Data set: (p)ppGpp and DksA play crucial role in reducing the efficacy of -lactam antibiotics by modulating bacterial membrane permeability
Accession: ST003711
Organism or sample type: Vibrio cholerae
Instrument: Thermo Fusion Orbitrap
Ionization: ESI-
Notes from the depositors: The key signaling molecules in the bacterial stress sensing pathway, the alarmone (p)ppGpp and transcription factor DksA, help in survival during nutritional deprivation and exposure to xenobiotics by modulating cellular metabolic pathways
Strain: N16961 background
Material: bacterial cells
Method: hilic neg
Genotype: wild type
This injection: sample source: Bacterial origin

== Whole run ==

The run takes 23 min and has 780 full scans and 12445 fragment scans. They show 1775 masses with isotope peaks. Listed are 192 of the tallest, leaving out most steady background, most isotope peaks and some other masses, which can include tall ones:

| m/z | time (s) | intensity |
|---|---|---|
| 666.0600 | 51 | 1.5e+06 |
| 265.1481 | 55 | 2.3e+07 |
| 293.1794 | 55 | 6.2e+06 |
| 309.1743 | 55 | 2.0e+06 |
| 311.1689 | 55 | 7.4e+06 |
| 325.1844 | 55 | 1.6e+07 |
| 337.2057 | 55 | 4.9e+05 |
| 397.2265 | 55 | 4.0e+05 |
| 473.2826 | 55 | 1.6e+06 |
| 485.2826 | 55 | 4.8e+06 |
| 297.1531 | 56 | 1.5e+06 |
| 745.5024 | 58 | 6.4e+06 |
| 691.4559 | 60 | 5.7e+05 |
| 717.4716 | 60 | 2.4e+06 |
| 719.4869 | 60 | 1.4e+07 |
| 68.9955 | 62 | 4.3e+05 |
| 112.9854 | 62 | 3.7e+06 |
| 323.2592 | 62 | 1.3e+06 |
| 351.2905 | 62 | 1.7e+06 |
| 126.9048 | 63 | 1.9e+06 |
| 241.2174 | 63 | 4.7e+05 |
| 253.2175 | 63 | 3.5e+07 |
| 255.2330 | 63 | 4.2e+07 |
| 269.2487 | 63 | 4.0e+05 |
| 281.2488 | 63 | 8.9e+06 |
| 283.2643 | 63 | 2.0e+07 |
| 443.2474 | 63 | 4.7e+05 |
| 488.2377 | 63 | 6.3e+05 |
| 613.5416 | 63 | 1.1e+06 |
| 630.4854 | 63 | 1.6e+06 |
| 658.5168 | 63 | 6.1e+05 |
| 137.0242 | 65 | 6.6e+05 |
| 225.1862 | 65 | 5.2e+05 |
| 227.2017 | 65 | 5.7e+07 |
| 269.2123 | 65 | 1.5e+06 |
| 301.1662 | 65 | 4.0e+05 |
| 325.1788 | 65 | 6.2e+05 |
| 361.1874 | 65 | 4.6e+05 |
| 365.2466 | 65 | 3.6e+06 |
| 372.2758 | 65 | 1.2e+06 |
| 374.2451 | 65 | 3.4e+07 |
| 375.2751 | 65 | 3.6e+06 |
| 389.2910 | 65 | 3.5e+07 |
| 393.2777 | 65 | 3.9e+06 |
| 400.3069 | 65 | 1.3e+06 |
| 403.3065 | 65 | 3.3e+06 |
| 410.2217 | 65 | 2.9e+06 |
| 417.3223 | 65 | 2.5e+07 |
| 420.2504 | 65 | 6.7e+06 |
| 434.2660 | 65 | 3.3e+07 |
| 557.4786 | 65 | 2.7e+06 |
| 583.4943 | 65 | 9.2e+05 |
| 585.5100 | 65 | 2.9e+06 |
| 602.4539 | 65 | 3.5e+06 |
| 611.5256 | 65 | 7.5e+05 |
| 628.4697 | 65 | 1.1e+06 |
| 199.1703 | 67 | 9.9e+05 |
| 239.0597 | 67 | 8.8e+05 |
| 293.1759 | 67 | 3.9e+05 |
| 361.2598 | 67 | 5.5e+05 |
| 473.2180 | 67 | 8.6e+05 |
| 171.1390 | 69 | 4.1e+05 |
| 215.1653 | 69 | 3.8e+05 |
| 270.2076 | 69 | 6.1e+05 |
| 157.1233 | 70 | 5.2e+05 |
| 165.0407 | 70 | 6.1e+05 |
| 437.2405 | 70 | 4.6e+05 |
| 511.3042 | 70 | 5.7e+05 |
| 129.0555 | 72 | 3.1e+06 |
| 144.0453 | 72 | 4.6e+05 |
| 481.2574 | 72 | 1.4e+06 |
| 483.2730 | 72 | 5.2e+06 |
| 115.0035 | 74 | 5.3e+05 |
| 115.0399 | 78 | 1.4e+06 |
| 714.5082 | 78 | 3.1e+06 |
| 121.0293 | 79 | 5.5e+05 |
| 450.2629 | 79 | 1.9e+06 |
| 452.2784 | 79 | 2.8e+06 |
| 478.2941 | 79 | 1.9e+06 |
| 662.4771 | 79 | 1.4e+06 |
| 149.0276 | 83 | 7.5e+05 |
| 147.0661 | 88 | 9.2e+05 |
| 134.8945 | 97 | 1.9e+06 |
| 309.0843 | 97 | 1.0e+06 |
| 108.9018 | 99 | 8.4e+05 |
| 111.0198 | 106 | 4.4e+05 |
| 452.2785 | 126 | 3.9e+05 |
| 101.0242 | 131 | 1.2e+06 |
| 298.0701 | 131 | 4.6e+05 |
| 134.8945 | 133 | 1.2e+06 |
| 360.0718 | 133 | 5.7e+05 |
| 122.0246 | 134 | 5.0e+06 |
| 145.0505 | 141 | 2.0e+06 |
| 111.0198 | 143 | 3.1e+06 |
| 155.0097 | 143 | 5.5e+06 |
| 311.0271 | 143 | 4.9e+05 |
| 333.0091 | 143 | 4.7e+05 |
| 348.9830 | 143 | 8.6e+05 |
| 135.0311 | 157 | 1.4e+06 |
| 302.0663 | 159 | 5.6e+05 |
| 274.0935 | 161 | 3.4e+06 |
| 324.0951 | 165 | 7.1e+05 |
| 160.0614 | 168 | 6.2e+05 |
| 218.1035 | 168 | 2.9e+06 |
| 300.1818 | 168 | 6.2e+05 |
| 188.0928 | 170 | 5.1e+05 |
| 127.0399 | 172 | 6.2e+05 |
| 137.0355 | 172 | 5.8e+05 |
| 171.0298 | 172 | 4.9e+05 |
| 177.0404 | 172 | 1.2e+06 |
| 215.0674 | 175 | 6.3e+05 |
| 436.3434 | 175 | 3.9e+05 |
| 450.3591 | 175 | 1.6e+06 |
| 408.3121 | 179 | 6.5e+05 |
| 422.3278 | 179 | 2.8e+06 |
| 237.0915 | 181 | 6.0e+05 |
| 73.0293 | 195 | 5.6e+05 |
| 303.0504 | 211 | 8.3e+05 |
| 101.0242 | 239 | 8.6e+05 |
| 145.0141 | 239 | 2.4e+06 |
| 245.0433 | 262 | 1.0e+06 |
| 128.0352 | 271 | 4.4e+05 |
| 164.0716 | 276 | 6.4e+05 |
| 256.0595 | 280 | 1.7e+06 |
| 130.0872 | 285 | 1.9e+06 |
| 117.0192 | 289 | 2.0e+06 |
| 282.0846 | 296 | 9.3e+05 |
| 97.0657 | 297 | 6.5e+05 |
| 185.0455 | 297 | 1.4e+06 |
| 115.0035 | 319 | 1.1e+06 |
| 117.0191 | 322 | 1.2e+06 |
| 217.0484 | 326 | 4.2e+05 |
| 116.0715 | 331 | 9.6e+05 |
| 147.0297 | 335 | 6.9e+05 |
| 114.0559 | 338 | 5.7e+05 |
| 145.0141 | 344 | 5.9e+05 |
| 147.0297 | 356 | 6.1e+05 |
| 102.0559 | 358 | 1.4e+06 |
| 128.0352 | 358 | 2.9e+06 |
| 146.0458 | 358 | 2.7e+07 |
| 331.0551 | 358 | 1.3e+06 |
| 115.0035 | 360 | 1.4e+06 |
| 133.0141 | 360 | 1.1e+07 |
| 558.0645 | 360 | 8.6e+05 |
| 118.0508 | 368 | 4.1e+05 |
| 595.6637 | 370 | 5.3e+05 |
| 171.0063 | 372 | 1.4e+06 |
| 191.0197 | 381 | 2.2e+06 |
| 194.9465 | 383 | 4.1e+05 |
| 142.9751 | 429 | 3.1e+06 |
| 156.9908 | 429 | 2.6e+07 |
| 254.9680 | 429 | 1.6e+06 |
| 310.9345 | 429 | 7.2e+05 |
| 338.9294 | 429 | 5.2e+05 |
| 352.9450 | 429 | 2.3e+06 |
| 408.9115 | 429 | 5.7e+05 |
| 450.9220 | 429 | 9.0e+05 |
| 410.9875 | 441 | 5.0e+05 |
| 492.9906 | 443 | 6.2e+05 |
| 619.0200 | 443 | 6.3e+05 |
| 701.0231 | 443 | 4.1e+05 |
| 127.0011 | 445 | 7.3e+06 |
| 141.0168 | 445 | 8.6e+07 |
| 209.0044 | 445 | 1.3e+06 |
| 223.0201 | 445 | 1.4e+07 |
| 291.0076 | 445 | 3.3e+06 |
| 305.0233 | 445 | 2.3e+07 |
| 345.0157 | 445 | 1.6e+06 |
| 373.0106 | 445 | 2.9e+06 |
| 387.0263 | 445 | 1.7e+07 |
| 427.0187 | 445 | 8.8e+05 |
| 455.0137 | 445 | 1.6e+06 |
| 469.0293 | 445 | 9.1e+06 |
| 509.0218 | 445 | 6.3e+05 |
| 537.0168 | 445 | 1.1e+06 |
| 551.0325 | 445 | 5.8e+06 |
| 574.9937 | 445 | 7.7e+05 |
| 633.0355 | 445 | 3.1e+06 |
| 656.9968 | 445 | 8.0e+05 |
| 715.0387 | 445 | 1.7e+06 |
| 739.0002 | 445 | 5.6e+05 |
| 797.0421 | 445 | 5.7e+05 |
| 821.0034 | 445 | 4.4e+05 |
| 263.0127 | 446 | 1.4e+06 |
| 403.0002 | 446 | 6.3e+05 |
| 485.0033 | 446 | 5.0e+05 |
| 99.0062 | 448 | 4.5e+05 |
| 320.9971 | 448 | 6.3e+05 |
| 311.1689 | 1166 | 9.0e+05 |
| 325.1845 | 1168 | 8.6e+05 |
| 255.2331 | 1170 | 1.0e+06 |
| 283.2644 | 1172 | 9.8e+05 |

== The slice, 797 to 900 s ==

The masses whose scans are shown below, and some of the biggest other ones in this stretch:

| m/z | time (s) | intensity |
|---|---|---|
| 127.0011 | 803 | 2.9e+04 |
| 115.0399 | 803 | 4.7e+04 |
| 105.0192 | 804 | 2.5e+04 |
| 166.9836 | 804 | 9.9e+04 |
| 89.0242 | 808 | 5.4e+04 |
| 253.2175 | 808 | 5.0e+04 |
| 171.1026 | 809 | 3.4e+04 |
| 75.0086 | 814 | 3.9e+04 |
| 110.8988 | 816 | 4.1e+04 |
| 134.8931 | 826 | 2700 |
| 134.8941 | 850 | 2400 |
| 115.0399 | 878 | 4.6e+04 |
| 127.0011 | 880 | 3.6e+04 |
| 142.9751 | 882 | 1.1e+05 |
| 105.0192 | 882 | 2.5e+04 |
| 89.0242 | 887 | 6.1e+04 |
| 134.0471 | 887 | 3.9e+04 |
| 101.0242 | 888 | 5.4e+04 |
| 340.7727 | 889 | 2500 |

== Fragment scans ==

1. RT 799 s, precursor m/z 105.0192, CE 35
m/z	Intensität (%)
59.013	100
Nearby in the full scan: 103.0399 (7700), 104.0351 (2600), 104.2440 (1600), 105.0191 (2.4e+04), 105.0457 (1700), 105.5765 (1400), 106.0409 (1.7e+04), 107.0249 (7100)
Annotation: The ion is C3H5O4-. This scan alone may not settle the call.
Annotated peaks: m/z 59.013 C2H3O2- (loss of CH2O2)

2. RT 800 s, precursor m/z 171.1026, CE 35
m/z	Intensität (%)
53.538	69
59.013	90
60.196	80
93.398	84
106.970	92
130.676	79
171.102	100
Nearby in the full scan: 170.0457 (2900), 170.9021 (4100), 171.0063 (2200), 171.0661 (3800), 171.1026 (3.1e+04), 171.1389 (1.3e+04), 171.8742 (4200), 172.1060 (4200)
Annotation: Tentative composition C9H15O3-. This scan alone may not settle the call. Some main peaks are unassigned, so the spectrum may be mixed.

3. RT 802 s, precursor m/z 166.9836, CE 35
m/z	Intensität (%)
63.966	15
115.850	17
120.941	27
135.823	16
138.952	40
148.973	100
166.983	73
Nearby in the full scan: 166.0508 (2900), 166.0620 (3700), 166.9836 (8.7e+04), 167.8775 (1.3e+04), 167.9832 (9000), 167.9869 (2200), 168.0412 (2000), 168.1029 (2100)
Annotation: Probably not a sample metabolite as such: iron adduct ion, FeC3H11O2S-.

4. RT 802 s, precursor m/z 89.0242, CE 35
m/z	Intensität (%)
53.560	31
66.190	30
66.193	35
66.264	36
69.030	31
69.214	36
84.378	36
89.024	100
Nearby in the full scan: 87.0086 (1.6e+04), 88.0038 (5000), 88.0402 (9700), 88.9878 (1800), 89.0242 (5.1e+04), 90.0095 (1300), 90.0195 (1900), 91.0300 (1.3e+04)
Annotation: Tentative composition C3H5O3-. May be an in-source fragment. Some main peaks are unassigned, so the spectrum may be mixed.

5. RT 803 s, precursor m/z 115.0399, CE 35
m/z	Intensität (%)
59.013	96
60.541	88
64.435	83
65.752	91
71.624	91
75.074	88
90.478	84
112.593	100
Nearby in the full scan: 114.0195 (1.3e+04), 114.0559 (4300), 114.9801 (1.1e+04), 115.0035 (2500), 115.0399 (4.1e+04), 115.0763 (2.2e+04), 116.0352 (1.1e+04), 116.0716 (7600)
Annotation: The ion is C5H7O3-. This scan alone may not settle the call. Some main peaks are unassigned, so the spectrum may be mixed. The spectrum may be mixed.

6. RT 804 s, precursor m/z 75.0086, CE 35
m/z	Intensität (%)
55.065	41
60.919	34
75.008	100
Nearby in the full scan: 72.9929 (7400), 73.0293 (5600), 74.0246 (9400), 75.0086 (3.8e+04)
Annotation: The ion is C2H3O3-. May be an in-source fragment.

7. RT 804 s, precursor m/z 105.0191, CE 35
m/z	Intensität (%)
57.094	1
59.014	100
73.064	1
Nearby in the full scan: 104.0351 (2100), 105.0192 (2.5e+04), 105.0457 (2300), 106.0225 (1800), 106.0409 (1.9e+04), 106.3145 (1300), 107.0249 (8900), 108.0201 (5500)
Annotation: Tentative composition C3H5O4-.
Annotated peaks: m/z 59.014 C2H3O2- (loss of CH2O2)

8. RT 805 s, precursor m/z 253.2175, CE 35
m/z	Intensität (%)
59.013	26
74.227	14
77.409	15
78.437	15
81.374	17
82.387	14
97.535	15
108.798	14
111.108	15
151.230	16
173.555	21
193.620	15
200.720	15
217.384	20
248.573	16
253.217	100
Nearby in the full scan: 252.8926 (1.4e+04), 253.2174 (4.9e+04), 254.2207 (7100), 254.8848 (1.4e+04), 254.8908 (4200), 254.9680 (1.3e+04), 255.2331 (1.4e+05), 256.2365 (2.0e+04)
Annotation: The ion is C16H29O2-. This scan alone may not settle the call. Some main peaks are unassigned, so the spectrum may be mixed.

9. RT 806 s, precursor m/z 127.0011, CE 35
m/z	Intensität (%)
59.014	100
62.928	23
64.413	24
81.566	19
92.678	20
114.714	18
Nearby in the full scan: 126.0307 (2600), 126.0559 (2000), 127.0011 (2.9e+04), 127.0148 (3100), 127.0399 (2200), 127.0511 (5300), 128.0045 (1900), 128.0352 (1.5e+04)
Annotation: Tentative composition C3H4NaO4-. This ion alone may not settle the call. Some main peaks are unassigned, so the spectrum may be mixed.

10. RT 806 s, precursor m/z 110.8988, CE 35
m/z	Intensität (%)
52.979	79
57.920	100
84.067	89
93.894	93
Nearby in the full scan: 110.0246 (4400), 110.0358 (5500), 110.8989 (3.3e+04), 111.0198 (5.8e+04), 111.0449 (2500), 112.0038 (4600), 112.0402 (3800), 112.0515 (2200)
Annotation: Likely inorganic or metal-containing ion. The spectrum may be mixed.

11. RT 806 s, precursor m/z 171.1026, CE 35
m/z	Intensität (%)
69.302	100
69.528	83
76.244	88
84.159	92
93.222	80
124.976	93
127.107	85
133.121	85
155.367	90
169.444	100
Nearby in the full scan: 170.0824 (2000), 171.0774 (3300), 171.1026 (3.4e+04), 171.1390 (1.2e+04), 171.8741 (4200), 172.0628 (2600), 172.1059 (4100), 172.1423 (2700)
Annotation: Tentative composition C9H15O3-. This scan alone may not settle the call. Some main peaks are unassigned, so the spectrum may be mixed.

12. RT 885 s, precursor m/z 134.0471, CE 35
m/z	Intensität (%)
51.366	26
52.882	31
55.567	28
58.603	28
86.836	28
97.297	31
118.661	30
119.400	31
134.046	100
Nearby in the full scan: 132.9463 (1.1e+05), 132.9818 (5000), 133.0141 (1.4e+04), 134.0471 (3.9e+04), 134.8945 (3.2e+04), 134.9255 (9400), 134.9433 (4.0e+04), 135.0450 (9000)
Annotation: The ion is C5H4N5-. This scan alone may not settle the call. Some main peaks are unassigned, so the spectrum may be mixed.

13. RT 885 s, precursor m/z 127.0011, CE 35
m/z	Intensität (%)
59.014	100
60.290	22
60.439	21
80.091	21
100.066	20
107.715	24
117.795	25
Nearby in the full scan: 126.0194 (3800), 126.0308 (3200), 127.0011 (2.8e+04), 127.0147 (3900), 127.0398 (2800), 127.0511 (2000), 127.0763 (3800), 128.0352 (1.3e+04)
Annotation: Tentative composition C3H4NaO4-. This ion alone may not settle the call. Some main peaks are unassigned, so the spectrum may be mixed.

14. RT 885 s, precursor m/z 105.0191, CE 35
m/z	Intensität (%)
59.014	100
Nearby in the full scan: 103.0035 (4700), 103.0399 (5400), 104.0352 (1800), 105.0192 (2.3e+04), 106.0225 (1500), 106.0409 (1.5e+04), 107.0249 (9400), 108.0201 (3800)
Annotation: The ion is C3H5O4-. This scan alone may not settle the call.
Annotated peaks: m/z 59.014 C2H3O2- (loss of CH2O2)

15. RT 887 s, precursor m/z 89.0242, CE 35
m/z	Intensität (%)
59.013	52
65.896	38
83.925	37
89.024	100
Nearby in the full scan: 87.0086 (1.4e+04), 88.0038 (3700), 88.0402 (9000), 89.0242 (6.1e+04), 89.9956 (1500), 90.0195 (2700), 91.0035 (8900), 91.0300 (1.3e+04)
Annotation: The ion is C3H5O3-. May be an in-source fragment.

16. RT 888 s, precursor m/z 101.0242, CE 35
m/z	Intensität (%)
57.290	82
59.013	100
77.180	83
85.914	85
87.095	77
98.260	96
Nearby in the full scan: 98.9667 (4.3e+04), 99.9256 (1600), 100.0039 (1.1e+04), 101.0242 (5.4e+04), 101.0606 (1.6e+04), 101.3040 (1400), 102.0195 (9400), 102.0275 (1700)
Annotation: The ion is C4H5O3-. This scan alone may not settle the call. Some main peaks are unassigned, so the spectrum may be mixed.

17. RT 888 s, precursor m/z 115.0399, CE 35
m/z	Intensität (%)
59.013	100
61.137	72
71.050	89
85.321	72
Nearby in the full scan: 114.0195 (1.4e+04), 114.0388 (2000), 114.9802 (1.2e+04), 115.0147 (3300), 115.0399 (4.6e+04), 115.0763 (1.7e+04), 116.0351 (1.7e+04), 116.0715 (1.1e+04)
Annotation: Likely formula C5H8O3 ([M-H]-, ion C5H7O3-).
Candidates for C5H8O3 [M-H]-, with the chance of each: 3-hydroxypent-2-enoic acid, CCC(O)=CC(=O)O, p=0.14; 5-oxopentanoate, O=CCCCC(=O)O, p=0.08; none of these, p=0.78
Annotated peaks: m/z 59.013 C2H3O2- (loss of C3H4O); m/z 71.050 C4H7O- (loss of CO2)

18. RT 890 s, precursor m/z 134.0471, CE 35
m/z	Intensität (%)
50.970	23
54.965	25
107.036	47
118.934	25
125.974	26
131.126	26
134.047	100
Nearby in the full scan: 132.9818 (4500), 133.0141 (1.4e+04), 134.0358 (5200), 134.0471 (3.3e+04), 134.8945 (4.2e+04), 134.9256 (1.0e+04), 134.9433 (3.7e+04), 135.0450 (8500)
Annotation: Tentative composition C5H4N5-.

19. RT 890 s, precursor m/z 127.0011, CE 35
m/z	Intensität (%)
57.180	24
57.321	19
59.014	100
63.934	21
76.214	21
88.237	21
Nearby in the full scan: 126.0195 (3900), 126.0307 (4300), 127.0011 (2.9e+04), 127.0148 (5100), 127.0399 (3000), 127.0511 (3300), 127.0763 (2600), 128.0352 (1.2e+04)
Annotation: Tentative composition C3H4NaO4-. This ion alone may not settle the call. Some main peaks are unassigned, so the spectrum may be mixed.

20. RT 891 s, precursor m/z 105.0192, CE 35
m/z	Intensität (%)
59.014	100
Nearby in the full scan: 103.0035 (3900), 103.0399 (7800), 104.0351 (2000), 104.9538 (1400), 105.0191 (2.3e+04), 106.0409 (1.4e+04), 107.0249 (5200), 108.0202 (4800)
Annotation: The ion is C3H5O4-. This scan alone may not settle the call.
Annotated peaks: m/z 59.014 C2H3O2- (loss of CH2O2)

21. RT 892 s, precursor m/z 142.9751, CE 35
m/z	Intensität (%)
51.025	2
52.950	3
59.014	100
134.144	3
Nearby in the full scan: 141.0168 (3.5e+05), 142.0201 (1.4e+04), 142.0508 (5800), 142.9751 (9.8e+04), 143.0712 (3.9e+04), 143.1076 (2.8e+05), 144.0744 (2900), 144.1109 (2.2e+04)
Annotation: Tentative composition C2H4ClO5-. This ion alone may not settle the call. The spectrum may be mixed.

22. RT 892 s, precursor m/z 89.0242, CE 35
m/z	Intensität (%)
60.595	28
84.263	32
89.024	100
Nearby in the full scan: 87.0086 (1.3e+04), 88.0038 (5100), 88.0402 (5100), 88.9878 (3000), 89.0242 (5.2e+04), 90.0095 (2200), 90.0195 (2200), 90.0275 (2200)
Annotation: The ion is C3H5O3-. May be an in-source fragment.

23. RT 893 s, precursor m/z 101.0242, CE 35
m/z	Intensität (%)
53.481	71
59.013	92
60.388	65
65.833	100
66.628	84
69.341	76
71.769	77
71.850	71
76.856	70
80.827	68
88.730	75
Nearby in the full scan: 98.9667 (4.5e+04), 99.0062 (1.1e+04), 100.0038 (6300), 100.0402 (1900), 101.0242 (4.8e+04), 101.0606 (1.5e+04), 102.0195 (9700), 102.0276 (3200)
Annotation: The ion is C4H5O3-. This scan alone may not settle the call. Some main peaks are unassigned, so the spectrum may be mixed.

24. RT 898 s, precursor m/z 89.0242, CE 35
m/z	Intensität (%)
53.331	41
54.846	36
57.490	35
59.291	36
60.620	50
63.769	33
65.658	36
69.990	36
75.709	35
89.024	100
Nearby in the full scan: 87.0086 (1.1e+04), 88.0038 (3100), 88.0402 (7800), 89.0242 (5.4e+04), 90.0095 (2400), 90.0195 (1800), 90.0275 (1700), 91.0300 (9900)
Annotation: The ion is C3H5O3-. May be an in-source fragment. Some main peaks are unassigned, so the spectrum may be mixed.

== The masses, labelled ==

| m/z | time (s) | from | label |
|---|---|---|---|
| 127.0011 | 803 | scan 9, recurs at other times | tentatively C3H4NaO4- (the spectrum may be mixed) (perhaps background, or a peak's tail) |
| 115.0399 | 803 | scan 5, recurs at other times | probably C5H7O3- (the spectrum may be mixed) (perhaps background, or a peak's tail) |
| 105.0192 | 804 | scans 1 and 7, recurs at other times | probably C3H5O4- (perhaps background, or a peak's tail) |
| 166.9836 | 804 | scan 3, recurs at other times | probably an iron adduct ion (perhaps background, or a peak's tail) |
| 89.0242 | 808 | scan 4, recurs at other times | tentatively C3H5O3- (the spectrum may be mixed) (perhaps background, or a peak's tail) |
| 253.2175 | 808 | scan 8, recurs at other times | probably C16H29O2- (the spectrum may be mixed) (perhaps background, or a peak's tail) |
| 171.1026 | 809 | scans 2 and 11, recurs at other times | tentatively C9H15O3- (the spectrum may be mixed) (perhaps background, or a peak's tail) |
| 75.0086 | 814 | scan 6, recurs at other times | probably C2H3O3- (perhaps background, or a peak's tail) |
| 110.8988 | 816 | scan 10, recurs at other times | probably an inorganic or metal-containing ion (perhaps background, or a peak's tail) |
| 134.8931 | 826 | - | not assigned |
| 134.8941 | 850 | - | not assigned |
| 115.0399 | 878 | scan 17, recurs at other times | probably C5H8O3 [M-H]- (perhaps background, or a peak's tail) |
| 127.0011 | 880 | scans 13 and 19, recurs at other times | tentatively C3H4NaO4- (the spectrum may be mixed) (perhaps background, or a peak's tail) |
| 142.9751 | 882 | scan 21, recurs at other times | tentatively C2H4ClO5- (the spectrum may be mixed) (perhaps background, or a peak's tail) |
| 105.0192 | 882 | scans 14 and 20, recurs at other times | probably C3H5O4- (perhaps background, or a peak's tail) |
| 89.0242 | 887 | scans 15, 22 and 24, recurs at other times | probably C3H5O3- (perhaps background, or a peak's tail) |
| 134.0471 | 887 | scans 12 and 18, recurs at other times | probably C5H4N5- (the spectrum may be mixed) (perhaps background, or a peak's tail) |
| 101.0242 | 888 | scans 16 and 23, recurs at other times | probably C4H5O3- (the spectrum may be mixed) (perhaps background, or a peak's tail) |
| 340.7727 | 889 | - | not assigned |